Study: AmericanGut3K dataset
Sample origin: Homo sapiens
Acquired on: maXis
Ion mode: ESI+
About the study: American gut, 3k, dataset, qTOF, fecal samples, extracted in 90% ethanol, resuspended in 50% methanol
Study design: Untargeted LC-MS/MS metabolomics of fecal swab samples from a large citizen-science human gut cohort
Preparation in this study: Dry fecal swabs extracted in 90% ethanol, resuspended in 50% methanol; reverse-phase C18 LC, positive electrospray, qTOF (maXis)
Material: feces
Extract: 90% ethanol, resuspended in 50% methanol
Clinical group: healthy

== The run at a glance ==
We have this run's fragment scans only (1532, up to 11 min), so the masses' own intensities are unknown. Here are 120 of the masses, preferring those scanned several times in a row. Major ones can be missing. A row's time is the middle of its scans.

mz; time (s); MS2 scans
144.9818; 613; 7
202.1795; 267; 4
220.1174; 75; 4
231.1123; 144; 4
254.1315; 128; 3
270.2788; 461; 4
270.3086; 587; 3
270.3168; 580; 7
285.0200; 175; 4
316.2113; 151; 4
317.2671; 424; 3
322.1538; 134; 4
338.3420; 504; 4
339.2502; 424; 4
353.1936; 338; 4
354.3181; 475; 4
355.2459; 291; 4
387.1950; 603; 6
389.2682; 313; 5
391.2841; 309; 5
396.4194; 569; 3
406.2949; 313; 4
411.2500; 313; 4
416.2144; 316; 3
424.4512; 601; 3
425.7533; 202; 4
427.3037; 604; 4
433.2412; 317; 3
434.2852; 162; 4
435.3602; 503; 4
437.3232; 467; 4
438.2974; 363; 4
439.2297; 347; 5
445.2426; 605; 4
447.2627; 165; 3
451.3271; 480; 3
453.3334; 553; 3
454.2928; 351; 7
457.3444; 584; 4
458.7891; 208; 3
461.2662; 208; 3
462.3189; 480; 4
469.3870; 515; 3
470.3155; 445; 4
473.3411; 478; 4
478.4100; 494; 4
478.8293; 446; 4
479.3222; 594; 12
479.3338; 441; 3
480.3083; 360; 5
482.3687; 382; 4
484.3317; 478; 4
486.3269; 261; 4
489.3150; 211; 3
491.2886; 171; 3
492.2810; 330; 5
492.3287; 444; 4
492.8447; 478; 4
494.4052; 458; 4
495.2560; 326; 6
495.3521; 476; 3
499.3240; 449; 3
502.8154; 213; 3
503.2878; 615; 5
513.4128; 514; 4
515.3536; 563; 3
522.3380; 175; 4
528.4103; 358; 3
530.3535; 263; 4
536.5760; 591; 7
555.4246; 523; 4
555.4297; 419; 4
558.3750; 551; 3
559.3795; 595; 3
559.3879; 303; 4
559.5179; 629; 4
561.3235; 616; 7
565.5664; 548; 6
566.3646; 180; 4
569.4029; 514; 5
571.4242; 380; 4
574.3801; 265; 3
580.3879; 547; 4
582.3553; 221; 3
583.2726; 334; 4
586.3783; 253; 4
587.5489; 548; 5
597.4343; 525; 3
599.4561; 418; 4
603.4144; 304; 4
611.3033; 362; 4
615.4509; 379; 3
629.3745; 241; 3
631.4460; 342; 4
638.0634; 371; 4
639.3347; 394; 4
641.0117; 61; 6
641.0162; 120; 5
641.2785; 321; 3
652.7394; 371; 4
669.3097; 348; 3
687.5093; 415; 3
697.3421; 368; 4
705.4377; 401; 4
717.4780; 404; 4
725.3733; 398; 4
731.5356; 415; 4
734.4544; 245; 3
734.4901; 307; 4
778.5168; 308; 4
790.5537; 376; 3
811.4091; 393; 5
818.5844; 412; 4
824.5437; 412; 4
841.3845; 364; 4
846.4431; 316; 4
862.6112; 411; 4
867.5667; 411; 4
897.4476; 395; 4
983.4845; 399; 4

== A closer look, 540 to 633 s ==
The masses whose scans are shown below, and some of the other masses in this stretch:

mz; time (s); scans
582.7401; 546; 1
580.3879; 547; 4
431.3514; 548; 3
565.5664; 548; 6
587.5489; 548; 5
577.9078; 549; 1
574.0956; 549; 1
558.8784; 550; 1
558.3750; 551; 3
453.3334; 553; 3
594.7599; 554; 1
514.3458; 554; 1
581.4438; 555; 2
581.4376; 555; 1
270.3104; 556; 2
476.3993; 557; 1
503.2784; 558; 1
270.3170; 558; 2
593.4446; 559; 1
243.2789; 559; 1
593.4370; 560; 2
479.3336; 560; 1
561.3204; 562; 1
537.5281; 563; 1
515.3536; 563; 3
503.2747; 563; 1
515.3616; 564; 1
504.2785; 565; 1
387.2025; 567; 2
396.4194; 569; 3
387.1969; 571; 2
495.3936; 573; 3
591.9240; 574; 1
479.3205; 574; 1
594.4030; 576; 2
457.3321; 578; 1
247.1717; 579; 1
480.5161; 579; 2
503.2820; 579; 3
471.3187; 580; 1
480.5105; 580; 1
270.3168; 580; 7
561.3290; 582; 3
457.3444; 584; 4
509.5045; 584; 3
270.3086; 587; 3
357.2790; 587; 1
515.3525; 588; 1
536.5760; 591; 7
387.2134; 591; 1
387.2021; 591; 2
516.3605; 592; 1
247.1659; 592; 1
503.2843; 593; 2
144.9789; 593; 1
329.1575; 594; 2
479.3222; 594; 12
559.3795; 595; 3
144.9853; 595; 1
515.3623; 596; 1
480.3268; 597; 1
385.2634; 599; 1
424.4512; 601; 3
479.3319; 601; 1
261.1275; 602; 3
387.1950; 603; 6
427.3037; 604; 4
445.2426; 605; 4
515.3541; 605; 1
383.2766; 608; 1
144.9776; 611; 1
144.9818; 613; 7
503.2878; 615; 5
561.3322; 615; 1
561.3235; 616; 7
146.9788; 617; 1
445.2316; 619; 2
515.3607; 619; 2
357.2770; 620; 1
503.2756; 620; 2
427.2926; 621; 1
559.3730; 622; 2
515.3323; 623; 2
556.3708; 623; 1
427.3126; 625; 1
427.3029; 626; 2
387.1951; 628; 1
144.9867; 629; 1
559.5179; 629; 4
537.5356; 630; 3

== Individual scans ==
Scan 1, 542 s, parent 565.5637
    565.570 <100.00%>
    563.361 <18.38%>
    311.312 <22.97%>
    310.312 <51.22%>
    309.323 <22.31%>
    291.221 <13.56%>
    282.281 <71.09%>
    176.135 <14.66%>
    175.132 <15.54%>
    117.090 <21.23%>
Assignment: Best ion formula, uncertain: C36H73N2O2+. This scan alone may not settle the call.

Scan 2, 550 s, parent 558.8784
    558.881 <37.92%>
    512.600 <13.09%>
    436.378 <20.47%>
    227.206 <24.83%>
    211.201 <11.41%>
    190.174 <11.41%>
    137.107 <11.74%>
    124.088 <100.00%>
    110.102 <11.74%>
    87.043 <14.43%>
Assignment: Low-mass fragments fit 137.107 C8H13N2+.

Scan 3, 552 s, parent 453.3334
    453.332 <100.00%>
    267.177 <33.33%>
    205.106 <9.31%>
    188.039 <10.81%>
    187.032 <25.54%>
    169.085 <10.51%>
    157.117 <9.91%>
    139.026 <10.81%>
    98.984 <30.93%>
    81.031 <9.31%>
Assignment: Best ion formula, uncertain: C30H45O3+. This scan alone may not settle the call. Much of the strong signal is not assigned to this ion.

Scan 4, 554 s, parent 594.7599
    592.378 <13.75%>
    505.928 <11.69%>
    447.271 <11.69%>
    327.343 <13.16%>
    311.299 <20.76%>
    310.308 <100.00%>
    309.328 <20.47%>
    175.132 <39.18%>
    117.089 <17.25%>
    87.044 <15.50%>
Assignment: Low-mass fragments fit 87.044 C4H7O2+.

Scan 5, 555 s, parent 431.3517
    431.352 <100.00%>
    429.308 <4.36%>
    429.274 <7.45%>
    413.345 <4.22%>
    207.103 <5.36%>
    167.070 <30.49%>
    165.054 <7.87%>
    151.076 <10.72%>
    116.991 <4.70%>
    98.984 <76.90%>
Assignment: Composition C28H47O3+; not identified further. This scan alone may not settle the call.

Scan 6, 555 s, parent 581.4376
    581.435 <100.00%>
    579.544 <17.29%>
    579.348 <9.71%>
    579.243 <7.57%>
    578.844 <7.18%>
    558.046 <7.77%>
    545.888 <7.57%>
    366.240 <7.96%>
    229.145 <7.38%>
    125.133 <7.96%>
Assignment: Best ion formula, uncertain: C32H62NaO7+. This scan alone may not settle the call.

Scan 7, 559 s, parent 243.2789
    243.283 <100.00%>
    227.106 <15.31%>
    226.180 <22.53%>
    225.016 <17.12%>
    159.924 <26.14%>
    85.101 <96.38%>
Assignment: Low-mass fragments fit 85.101 C6H13+. Ranked ion formulas (unconfirmed): C15H35N2+, score 0.13.

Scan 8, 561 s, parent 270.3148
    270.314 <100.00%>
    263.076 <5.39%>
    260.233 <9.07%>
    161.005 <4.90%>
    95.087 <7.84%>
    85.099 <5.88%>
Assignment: Composition C18H40N+; not identified further.

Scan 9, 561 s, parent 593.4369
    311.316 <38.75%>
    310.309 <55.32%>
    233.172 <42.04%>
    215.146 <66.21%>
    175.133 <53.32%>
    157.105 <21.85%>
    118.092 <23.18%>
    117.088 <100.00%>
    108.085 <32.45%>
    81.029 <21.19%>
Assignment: Best ion formula, uncertain: C30H61N2O9+. This scan alone may not settle the call.

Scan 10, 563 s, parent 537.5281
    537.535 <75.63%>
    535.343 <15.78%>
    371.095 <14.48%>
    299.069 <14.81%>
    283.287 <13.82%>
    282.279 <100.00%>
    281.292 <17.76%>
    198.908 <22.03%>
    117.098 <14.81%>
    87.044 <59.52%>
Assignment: Low-mass fragments fit 87.044 C4H7O2+.

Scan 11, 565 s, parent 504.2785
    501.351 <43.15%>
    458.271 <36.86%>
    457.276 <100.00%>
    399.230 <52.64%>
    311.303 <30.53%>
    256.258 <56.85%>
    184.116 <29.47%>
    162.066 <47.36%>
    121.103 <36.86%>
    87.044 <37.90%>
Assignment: Neutral losses: CH2O2 to 458.271. Low-mass fragments fit 87.044 C4H7O2+.

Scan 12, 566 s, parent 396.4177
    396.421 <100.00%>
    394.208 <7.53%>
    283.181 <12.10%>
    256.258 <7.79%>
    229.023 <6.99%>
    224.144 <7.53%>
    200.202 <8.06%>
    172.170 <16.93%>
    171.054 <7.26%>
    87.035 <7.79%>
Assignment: Best ion formula, uncertain: C26H54NO+. This scan alone may not settle the call.

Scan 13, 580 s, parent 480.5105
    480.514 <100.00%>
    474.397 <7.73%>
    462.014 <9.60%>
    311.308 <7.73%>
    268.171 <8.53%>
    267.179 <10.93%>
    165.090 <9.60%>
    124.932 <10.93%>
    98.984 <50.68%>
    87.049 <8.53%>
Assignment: Best ion formula, uncertain: C32H66NO+. This scan alone may not settle the call.

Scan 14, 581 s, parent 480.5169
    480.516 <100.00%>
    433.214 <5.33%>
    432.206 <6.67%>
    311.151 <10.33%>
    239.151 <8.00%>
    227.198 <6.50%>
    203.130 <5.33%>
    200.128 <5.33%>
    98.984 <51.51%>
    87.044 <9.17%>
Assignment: Best ion formula, uncertain: C32H66NO+. This scan alone may not settle the call.

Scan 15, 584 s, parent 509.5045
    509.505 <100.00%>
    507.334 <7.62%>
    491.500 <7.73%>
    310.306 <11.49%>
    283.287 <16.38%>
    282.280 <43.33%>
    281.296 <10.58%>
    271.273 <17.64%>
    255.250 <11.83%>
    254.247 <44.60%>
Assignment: Best ion formula, uncertain: C32H65N2O2+. This scan alone may not settle the call. Confidence 0.76.
Assigned peaks: 254.247: C16H32NO+ | 271.273: C16H35N2O+ | 281.296: C18H37N2+ | 282.280: C18H36NO+ | 509.505: C32H65N2O2+ precursor
Ranked candidates for C32H64N2O2 [M+H]+: N-[2-(tetradecanoylamino)ethyl]hexadecanamide, CCCCCCCCCCCCCCCC(=O)NCCNC(=O)CCCCCCCCCCCCC: 0.09 | N-[4-(tetradecanoylamino)butyl]tetradecanamide, CCCCCCCCCCCCCC(=O)NCCCCNC(=O)CCCCCCCCCCCCC: 0.03 | not listed: 0.88

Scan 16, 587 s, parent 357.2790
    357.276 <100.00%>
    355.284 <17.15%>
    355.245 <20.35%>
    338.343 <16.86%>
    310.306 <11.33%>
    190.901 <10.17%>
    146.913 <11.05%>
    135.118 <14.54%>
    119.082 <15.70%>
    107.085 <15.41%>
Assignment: Composition C24H37O2+; not identified further. This scan alone may not settle the call.

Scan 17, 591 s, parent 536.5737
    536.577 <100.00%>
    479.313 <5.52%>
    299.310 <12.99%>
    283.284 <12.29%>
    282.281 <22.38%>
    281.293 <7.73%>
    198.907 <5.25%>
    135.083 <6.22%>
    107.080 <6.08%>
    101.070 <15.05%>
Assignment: Best ion formula, uncertain: C36H74NO+. This scan alone may not settle the call.

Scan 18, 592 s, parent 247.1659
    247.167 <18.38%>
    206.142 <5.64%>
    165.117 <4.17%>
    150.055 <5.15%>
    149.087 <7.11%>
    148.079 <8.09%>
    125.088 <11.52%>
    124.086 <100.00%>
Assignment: Composition C12H19N6+; not identified further. This scan alone may not settle the call. Confidence 0.96.
Assigned peaks: 124.086: C6H10N3+ | 247.167: C12H19N6+ precursor

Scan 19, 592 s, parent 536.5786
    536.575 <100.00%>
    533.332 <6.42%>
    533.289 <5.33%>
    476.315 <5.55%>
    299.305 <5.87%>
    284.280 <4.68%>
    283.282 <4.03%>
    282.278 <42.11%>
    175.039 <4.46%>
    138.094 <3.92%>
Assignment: Best ion formula, uncertain: C36H74NO+. This scan alone may not settle the call. Confidence 0.82.
Assigned peaks: 282.278: C18H36NO+ | 536.575: C36H74NO+ precursor
Ranked candidates for C36H73NO [M+H]+: N-octadecyloctadecan-1-imine oxide, CCCCCCCCCCCCCCCCCC=[N+]([O-])CCCCCCCCCCCCCCCCCC: 0.09 | N-octadecyloctadecanamide, CCCCCCCCCCCCCCCCCCNC(=O)CCCCCCCCCCCCCCCCC: 0.05 | 16-methyl-N-(16-methylheptadecyl)heptadecanamide, CC(C)CCCCCCCCCCCCCCCNC(=O)CCCCCCCCCCCCCCC(C)C: 0.03 | not listed: 0.83

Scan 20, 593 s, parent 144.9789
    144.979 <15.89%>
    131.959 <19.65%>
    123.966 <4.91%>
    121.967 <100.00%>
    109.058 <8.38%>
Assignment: Reads as inorganic or metal-containing ion. This scan alone may not settle the call. Confidence 0.57.

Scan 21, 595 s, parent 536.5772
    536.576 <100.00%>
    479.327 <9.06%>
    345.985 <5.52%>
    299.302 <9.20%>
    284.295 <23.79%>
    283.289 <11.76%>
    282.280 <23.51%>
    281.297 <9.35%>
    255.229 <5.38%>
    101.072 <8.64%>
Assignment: Best ion formula, uncertain: C36H74NO+.

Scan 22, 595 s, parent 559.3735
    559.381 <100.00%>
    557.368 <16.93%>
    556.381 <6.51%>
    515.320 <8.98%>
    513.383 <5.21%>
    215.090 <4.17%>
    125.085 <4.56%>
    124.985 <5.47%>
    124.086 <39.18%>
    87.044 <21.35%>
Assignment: Low-mass fragments fit 124.086 C6H10N3+, 87.044 C4H7O2+.

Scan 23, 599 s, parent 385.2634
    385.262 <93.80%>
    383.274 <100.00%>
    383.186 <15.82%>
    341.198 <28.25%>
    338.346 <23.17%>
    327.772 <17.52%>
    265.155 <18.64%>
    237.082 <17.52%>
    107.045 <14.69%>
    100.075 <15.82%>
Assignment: Composition C27H33N2+; not identified further. Much of the strong signal is not assigned to this ion.

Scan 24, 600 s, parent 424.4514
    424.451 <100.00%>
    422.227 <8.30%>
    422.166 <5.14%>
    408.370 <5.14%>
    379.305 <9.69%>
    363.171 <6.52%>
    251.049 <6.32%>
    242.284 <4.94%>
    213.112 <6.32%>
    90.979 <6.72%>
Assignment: Best ion formula, uncertain: C28H58NO+. This scan alone may not settle the call.

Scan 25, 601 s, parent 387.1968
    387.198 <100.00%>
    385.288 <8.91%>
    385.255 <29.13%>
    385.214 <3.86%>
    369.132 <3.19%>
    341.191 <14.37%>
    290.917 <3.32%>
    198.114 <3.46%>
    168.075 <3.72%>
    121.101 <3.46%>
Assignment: Neutral losses: CH2O2 to 341.191. Low-mass fragments fit 121.101 C9H13+.

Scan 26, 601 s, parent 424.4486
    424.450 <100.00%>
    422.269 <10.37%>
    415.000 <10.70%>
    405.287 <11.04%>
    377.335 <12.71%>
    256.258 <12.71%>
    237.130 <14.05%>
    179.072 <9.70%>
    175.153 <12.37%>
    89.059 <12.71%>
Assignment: Best ion formula, uncertain: C28H58NO+. This scan alone may not settle the call.

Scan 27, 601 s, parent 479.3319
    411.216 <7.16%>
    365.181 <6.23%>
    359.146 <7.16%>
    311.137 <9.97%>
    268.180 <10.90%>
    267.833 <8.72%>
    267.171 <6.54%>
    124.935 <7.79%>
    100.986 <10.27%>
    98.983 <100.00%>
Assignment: Best ion formula, uncertain: C26H48NaO6+. This scan alone may not settle the call. Confidence 0.59.

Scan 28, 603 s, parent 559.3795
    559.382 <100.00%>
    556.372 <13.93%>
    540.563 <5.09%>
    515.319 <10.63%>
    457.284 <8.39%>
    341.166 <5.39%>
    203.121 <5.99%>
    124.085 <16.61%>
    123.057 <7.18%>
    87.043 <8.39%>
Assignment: Low-mass fragments fit 87.043 C4H7O2+.

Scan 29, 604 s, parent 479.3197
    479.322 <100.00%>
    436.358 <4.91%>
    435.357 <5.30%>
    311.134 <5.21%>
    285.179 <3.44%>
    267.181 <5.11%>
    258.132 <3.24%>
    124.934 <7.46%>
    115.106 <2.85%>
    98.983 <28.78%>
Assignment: Best ion formula, uncertain: C28H47O4S+. This scan alone may not settle the call.

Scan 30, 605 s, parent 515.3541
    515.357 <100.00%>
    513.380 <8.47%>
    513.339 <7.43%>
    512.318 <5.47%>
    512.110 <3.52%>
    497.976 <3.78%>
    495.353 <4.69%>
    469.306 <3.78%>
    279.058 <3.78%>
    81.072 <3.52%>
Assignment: Best ion formula, uncertain: C28H51O8+. This scan alone may not settle the call.

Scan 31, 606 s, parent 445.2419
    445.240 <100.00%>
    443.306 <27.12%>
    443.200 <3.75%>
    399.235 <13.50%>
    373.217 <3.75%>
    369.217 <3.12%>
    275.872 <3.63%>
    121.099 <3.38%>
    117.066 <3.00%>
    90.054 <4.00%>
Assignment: Neutral losses: CH2O2 to 399.235. Low-mass fragments fit 90.054 C3H8NO2+.

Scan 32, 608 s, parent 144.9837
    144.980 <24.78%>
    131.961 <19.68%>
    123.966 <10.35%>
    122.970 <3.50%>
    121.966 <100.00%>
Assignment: Best ion formula, uncertain: C5H2N2NaS+. This scan alone may not settle the call. Much of the strong signal is not assigned to this ion.

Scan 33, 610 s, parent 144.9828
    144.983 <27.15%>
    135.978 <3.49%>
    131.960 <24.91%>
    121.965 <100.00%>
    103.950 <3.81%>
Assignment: Reads as inorganic or metal-containing ion. Confidence 0.80.

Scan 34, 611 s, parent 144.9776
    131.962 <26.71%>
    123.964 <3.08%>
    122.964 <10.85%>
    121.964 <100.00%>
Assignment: Reads as inorganic or metal-containing ion. This scan alone may not settle the call. Confidence 0.64.

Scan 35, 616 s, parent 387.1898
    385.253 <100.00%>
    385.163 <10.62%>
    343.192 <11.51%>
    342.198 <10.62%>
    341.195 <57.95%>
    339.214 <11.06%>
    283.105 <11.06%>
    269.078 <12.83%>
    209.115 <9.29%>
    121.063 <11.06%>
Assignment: Best ion formula, uncertain: C21H27N2O5+. This scan alone may not settle the call.

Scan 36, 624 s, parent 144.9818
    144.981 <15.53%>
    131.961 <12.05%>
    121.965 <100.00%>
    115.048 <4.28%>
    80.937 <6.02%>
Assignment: Best ion formula, uncertain: C2H7ClO3P+. Much of the strong signal is not assigned to this ion.

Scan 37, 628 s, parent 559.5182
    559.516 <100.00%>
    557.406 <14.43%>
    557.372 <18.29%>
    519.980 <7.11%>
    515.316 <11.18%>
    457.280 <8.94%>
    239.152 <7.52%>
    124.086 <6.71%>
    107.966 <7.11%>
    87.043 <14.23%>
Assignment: Best ion formula, uncertain: C34H68N2NaO2+. Another ion of the same compound would help confirm this.

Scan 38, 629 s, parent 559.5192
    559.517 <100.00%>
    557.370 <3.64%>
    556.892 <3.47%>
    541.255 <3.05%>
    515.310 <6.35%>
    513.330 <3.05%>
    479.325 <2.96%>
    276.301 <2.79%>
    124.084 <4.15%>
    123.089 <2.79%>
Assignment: Best ion formula, uncertain: C34H68N2NaO2+. Another ion of the same compound would help confirm this.

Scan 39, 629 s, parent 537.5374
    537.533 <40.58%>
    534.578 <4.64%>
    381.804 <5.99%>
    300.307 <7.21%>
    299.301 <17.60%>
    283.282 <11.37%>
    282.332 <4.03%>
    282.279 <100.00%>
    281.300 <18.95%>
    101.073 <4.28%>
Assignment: C34H69N2O2+; most likely C34H68N2O2 as [M+H]+. No structure assigned. This scan alone may not settle the call. Confidence 0.92.
Assigned peaks: 282.279: C18H36NO+ | 537.533: C34H69N2O2+ precursor
Ranked candidates for C34H68N2O2 [M+H]+: N-[2-(hexadecanoylamino)ethyl]hexadecanamide, CCCCCCCCCCCCCCCC(=O)NCCNC(=O)CCCCCCCCCCCCCCC: 0.45 | not listed: 0.55

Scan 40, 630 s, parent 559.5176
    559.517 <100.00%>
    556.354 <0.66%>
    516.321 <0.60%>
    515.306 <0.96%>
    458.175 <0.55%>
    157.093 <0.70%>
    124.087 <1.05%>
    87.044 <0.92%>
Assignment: Comes out with scan 39, and together they fit one molecule, C34H68N2O2, as [M+H]+ there and [M+Na]+ here. So this ion is probably C34H68N2NaO2+.

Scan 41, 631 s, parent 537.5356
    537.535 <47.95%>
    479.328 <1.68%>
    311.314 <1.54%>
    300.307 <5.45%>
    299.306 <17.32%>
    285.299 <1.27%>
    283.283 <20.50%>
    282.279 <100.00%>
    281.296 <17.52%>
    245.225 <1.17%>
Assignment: Tentatively N-[2-(hexadecanoylamino)ethyl]hexadecanamide, CCCCCCCCCCCCCCCC(=O)NCCNC(=O)CCCCCCCCCCCCCCC or a related isomer (C34H68N2O2, [M+H]+). Confidence 0.68. Class: Fatty Acyls.
Assigned peaks: 281.296: C18H37N2+ | 282.279: C18H36NO+ | 299.306: C18H39N2O+ | 537.535: C34H69N2O2+ precursor

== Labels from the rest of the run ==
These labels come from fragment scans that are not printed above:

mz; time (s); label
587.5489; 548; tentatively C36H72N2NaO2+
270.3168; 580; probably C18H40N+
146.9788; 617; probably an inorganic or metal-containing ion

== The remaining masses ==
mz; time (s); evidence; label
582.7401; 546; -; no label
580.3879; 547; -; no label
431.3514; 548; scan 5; probably C28H47O3+
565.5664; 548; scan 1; tentatively C36H73N2O2+
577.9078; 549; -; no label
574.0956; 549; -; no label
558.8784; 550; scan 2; no label
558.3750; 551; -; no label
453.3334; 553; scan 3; tentatively C30H45O3+ (the spectrum may be mixed)
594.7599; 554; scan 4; no label
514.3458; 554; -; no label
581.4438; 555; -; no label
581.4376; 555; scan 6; tentatively C32H62NaO7+
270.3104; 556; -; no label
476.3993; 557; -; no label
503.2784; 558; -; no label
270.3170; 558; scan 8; probably C18H40N+
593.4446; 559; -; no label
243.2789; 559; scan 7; no label
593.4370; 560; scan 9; tentatively C30H61N2O9+
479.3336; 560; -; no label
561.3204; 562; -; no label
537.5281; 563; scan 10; no label
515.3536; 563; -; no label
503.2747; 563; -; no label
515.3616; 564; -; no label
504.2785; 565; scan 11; no label
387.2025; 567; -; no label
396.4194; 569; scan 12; tentatively C26H54NO+
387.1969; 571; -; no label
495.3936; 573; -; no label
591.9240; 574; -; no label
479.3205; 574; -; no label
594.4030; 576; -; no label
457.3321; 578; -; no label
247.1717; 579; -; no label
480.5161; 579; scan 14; tentatively C32H66NO+
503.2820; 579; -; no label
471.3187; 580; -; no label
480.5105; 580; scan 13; tentatively C32H66NO+
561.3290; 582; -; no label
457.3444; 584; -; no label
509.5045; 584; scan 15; tentatively C32H65N2O2+
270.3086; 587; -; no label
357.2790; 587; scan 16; probably C24H37O2+
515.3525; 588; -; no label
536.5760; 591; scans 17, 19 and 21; tentatively C36H74NO+
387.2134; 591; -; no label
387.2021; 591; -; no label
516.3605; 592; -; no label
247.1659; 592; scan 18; probably C12H19N6+
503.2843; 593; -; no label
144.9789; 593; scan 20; probably an inorganic or metal-containing ion
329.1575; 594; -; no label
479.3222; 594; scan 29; tentatively C28H47O4S+
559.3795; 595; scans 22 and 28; no label
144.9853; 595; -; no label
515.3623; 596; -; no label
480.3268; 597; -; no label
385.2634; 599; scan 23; probably C27H33N2+ (the spectrum may be mixed)
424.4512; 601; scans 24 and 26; tentatively C28H58NO+
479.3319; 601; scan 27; tentatively C26H48NaO6+
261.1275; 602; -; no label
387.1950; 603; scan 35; tentatively C21H27N2O5+
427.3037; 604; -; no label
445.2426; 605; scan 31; no label
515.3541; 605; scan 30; tentatively C28H51O8+
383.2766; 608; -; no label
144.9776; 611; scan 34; probably an inorganic or metal-containing ion
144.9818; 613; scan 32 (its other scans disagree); tentatively C5H2N2NaS+ (the spectrum may be mixed)
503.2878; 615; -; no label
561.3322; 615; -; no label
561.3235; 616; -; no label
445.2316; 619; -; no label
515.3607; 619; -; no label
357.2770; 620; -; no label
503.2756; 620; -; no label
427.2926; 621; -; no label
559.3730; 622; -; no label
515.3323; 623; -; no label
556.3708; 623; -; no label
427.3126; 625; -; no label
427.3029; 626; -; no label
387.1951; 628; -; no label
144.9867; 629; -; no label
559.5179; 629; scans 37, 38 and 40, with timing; probably [M+Na]+ of the molecule that gives 537.5356 (tentatively N-[2-(hexadecanoylamino)ethyl]hexadecanamide or an isomer), usually a lab contaminant
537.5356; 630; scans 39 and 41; tentatively N-[2-(hexadecanoylamino)ethyl]hexadecanamide or an isomer, C34H68N2O2 [M+H]+, usually a lab contaminant

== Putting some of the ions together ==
- At 630 s, 2 masses probably come from one molecule, tentatively N-[2-(hexadecanoylamino)ethyl]hexadecanamide or an isomer (C34H68N2O2), usually a lab contaminant: 537.5356 [M+H]+ and 559.5179 [M+Na]+.